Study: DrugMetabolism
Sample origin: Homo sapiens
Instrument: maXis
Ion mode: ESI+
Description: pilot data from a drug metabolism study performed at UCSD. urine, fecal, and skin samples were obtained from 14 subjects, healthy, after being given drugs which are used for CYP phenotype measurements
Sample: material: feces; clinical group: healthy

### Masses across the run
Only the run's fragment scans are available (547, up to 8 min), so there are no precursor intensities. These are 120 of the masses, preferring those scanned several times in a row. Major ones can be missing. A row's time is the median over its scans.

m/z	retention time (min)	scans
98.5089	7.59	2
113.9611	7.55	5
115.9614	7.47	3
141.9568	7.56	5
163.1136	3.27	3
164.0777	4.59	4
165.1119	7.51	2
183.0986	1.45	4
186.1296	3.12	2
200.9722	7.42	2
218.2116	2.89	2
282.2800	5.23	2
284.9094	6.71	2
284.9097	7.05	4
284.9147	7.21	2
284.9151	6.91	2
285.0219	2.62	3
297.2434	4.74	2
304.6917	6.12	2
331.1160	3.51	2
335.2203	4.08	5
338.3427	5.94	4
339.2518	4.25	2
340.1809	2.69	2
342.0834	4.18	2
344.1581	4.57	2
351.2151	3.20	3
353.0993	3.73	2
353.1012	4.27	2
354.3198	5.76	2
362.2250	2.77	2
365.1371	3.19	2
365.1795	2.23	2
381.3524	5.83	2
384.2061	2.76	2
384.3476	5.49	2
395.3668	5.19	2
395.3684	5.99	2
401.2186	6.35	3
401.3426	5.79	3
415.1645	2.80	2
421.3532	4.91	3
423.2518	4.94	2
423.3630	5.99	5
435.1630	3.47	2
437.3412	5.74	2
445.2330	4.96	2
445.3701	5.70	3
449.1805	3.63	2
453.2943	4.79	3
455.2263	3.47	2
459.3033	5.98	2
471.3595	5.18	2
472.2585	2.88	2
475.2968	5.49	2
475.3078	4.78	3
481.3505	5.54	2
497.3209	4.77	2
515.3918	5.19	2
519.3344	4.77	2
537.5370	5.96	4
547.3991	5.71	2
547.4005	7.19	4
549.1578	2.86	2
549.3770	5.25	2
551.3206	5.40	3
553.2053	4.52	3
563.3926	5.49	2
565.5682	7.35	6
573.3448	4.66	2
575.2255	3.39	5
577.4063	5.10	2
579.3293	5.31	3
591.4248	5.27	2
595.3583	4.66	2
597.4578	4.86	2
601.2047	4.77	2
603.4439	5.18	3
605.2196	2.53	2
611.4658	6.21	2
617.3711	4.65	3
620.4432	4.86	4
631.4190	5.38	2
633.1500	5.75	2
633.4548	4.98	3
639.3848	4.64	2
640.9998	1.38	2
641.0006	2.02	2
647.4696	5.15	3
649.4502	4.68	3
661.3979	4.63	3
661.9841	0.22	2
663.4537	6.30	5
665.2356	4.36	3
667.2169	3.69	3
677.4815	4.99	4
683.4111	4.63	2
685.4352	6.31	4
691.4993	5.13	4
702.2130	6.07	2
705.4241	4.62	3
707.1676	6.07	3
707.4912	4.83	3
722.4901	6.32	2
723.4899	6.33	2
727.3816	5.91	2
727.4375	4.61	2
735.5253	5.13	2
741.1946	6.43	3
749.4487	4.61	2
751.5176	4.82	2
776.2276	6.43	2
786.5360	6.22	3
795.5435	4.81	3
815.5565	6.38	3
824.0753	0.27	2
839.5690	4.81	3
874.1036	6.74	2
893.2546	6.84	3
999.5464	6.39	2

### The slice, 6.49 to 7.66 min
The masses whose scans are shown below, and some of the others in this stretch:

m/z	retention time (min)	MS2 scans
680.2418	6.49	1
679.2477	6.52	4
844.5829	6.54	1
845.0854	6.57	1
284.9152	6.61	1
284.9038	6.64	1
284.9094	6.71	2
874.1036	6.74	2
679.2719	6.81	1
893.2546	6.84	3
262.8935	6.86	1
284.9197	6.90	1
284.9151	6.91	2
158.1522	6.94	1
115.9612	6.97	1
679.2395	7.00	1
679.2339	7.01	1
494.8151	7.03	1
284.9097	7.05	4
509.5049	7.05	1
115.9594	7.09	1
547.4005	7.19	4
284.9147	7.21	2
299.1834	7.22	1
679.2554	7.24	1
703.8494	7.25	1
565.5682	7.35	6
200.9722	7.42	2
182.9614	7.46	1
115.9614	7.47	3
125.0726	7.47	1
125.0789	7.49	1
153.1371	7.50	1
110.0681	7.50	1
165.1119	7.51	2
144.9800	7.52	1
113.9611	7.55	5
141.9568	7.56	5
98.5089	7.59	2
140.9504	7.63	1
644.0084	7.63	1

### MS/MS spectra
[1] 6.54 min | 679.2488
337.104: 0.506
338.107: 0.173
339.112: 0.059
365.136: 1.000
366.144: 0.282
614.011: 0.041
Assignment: Candidate ion formulas, none certain: C40H39O10+ 0.08.

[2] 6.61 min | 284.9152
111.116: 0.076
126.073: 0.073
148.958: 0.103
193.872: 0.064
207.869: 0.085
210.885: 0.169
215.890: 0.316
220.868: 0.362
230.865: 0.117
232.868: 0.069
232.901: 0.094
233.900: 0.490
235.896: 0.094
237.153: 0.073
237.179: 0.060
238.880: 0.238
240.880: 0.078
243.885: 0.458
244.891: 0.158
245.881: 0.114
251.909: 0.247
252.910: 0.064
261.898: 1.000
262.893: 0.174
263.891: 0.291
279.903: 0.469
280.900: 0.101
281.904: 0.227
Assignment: Reads as inorganic or metal-containing ion. This scan alone may not settle the call. Estimated probability 0.77.

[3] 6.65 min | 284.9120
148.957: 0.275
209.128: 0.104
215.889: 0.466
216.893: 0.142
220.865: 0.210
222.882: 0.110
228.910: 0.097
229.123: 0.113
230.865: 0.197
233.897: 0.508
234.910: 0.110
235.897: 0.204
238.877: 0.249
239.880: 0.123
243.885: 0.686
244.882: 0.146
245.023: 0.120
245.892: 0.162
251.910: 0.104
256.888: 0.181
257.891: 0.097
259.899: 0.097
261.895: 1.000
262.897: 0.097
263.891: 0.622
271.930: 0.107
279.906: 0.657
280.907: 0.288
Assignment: Reads as inorganic or metal-containing ion. This scan alone may not settle the call. Estimated probability 0.75.

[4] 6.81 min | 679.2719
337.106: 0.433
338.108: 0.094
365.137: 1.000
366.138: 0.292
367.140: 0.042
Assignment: Candidate ion formulas, none certain: C37H43O12+ 0.28.

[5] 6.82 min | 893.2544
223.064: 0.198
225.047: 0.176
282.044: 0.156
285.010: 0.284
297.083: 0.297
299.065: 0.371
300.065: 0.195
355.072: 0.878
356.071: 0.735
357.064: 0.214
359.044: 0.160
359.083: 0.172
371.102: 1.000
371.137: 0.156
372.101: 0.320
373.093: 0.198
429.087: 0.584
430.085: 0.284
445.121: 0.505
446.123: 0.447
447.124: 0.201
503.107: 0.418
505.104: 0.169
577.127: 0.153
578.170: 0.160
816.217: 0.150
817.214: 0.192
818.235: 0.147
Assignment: Reads as siloxane background ion. This scan alone may not settle the call. Estimated probability 0.93.

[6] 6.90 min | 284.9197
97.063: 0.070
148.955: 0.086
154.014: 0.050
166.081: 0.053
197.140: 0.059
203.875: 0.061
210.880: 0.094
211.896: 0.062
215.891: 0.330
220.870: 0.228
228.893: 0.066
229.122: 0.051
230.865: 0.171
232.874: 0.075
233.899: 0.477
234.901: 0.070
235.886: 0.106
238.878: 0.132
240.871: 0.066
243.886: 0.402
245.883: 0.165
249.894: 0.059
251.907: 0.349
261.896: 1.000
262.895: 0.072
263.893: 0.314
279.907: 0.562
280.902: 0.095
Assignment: Reads as inorganic or metal-containing ion. Estimated probability 0.80.

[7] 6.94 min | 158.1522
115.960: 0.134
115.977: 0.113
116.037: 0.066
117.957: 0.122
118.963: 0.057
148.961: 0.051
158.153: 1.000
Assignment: Reads as inorganic or metal-containing ion. This scan alone may not settle the call. Estimated probability 0.75.

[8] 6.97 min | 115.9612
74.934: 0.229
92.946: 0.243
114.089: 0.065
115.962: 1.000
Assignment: Reads as inorganic or metal-containing ion. This scan alone may not settle the call. Estimated probability 0.78.

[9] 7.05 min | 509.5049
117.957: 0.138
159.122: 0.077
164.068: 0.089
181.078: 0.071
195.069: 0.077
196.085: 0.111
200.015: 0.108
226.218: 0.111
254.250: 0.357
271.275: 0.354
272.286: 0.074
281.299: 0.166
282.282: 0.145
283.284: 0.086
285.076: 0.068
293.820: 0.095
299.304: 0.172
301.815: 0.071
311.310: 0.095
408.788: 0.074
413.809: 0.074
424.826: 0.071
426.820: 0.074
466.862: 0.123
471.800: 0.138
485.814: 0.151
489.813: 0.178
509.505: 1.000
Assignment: Ion formula C32H65N2O2+; adduct and structure open. This scan alone may not settle the call.

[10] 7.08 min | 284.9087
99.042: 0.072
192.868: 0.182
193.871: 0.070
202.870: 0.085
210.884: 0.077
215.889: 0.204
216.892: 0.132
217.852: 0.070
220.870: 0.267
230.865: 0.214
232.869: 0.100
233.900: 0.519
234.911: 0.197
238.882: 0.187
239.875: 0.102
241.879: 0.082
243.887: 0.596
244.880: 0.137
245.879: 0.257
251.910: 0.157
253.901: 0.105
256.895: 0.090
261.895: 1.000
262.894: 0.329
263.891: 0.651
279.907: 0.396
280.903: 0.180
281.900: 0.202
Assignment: Reads as inorganic or metal-containing ion. Estimated probability 0.80.

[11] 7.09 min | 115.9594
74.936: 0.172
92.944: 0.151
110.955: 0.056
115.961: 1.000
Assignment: Reads as inorganic or metal-containing ion. Estimated probability 0.80.

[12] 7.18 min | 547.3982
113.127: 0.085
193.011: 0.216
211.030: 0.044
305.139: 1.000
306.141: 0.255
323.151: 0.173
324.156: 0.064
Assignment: C33H55O6+; most likely C33H54O6 as [M+H]+. No structure assigned. This scan alone may not settle the call. Estimated probability 0.85.
Ranked candidates for C33H54O6 [M+H]+: Tris(2-ethylhexyl)trimellitate, CCCCC(CC)COC(=O)c1ccc(C(=O)OCC(CC)CCCC)c(C(=O)OCC(CC)CCCC)c1 0.19 | trioctyl benzene-1,2,4-tricarboxylate, CCCCCCCCOC(=O)c1ccc(C(=O)OCCCCCCCC)c(C(=O)OCCCCCCCC)c1 0.16 | CCCCCC(C)COC(=O)c1ccc(C(=O)OCCC(C)CCCC)c(C(=O)OCCCCC(C)CC)c1 0.05 | tris(2-methylheptyl) benzene-1,2,4-tricarboxylate, CCCCCC(C)COC(=O)c1ccc(C(=O)OCC(C)CCCCC)c(C(=O)OCC(C)CCCCC)c1 0.04 | none of these 0.56
Annotated peaks: 305.139 C17H21O5+ | 193.011 C9H5O5+

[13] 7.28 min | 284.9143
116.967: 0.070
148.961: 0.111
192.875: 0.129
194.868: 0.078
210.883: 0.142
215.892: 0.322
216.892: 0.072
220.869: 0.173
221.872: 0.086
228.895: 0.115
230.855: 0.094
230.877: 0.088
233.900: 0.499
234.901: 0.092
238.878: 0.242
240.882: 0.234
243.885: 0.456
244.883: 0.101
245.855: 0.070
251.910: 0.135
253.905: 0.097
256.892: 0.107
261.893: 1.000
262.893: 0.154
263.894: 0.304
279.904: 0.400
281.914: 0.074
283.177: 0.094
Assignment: Reads as inorganic or metal-containing ion. This scan alone may not settle the call. Estimated probability 0.78.

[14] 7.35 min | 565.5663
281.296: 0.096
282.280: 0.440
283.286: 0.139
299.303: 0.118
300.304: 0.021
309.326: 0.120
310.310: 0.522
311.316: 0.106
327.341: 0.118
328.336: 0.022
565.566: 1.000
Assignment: Likely N-[2-(hexadecanoylamino)ethyl]octadecanamide, CCCCCCCCCCCCCCCCCC(=O)NCCNC(=O)CCCCCCCCCCCCCCC or a close isomer (C36H72N2O2, [M+H]+). Estimated probability 0.72.
Annotated peaks: 565.566 C36H73N2O2+ precursor | 310.310 C20H40NO+ | 309.326 C20H41N2+ | 299.303 C18H39N2O+ | 282.280 C18H36NO+ | 281.296 C18H37N2+

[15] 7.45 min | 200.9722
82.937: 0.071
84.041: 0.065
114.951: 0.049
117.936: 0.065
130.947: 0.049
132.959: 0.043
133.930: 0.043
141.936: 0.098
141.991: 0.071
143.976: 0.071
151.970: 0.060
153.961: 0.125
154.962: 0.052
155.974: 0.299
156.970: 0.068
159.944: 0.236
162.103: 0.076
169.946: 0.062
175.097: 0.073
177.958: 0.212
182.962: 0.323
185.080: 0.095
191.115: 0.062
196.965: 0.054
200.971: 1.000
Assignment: Reads as inorganic or metal-containing ion. This scan alone may not settle the call. Estimated probability 0.78.

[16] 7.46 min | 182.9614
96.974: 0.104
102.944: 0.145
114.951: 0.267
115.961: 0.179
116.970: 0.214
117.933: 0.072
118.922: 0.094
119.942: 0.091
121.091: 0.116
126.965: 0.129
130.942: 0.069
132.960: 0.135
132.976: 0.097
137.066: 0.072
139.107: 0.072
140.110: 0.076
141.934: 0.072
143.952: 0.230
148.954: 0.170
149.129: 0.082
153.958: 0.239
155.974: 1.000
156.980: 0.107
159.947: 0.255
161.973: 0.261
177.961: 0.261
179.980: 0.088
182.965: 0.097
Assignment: Reads as inorganic or metal-containing ion. This scan alone may not settle the call. Estimated probability 0.77.

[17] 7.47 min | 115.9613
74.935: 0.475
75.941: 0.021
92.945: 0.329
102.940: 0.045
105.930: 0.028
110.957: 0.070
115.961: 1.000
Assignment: Reads as inorganic or metal-containing ion. This scan alone may not settle the call. Estimated probability 0.76.

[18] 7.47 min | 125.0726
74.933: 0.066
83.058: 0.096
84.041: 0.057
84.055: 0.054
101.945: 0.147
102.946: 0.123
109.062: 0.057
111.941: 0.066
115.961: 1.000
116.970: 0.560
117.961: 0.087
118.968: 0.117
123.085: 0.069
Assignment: Reads as inorganic or metal-containing ion. Estimated probability 0.80.

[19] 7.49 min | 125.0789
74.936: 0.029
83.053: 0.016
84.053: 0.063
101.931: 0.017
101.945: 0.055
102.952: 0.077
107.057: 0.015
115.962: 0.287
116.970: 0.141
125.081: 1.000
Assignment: Reads as inorganic or metal-containing ion. Estimated probability 0.80.

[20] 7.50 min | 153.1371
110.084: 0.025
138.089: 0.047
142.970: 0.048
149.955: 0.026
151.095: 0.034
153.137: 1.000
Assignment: Tentative composition C9H17N2+. This scan alone may not settle the call.

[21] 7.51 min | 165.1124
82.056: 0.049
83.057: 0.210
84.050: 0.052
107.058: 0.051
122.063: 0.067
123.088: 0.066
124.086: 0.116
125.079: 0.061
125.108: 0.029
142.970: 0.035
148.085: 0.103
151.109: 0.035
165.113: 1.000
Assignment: Ion formula C8H13N4+; adduct and structure open. This scan alone may not settle the call.

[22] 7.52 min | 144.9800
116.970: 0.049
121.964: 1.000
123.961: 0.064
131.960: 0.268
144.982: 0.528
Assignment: Reads as inorganic or metal-containing ion. This scan alone may not settle the call. Estimated probability 0.75.

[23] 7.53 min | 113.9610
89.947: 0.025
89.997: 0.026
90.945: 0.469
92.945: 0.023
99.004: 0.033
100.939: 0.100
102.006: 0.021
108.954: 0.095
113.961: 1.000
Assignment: Reads as inorganic or metal-containing ion. Estimated probability 0.80.

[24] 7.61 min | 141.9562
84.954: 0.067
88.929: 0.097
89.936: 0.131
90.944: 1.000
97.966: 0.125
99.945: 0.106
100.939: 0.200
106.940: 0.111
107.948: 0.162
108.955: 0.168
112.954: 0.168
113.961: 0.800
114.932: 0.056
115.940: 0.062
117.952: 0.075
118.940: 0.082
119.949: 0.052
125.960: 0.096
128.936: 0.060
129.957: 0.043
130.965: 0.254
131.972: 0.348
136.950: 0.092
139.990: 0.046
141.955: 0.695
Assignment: Reads as inorganic or metal-containing ion. Estimated probability 0.80.

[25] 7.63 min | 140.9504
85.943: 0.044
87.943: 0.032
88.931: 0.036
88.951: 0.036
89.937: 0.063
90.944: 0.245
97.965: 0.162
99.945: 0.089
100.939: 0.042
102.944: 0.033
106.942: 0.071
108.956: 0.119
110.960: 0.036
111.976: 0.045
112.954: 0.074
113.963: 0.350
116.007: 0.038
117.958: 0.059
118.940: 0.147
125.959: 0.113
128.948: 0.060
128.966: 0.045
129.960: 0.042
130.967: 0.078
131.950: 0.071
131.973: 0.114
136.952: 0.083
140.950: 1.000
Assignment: Reads as inorganic or metal-containing ion. Estimated probability 0.80.

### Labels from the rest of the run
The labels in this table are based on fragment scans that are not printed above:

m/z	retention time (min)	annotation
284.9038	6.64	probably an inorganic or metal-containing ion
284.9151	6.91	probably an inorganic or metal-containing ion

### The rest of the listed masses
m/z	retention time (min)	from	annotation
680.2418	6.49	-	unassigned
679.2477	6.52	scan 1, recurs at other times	unassigned (perhaps background, or a peak's tail)
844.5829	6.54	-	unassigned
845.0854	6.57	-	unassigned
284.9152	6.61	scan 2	probably an inorganic or metal-containing ion
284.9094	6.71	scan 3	probably an inorganic or metal-containing ion
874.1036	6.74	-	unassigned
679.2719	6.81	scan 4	unassigned
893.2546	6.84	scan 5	probably a siloxane background ion
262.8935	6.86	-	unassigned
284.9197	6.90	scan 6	probably an inorganic or metal-containing ion
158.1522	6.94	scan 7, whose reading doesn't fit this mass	unassigned
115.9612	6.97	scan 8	probably an inorganic or metal-containing ion
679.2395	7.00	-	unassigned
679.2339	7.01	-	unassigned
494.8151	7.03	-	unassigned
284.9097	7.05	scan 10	probably an inorganic or metal-containing ion
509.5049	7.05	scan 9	probably C32H65N2O2+
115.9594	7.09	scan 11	probably an inorganic or metal-containing ion
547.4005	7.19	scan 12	probably C33H54O6 [M+H]+
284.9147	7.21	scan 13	probably an inorganic or metal-containing ion
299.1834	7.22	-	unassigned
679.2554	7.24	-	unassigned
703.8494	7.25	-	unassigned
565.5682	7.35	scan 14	likely N-[2-(hexadecanoylamino)ethyl]octadecanamide or an isomer, C36H72N2O2 [M+H]+, usually a lab contaminant
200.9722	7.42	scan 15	probably an inorganic or metal-containing ion
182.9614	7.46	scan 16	probably an inorganic or metal-containing ion
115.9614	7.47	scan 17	probably an inorganic or metal-containing ion
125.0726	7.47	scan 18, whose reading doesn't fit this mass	unassigned
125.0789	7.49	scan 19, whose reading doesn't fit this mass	unassigned
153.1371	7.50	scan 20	tentatively C9H17N2+
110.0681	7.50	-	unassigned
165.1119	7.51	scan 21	probably C8H13N4+
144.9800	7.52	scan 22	probably an inorganic or metal-containing ion
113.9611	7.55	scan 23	probably an inorganic or metal-containing ion
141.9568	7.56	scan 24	probably an inorganic or metal-containing ion
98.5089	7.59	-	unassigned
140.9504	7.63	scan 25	probably an inorganic or metal-containing ion
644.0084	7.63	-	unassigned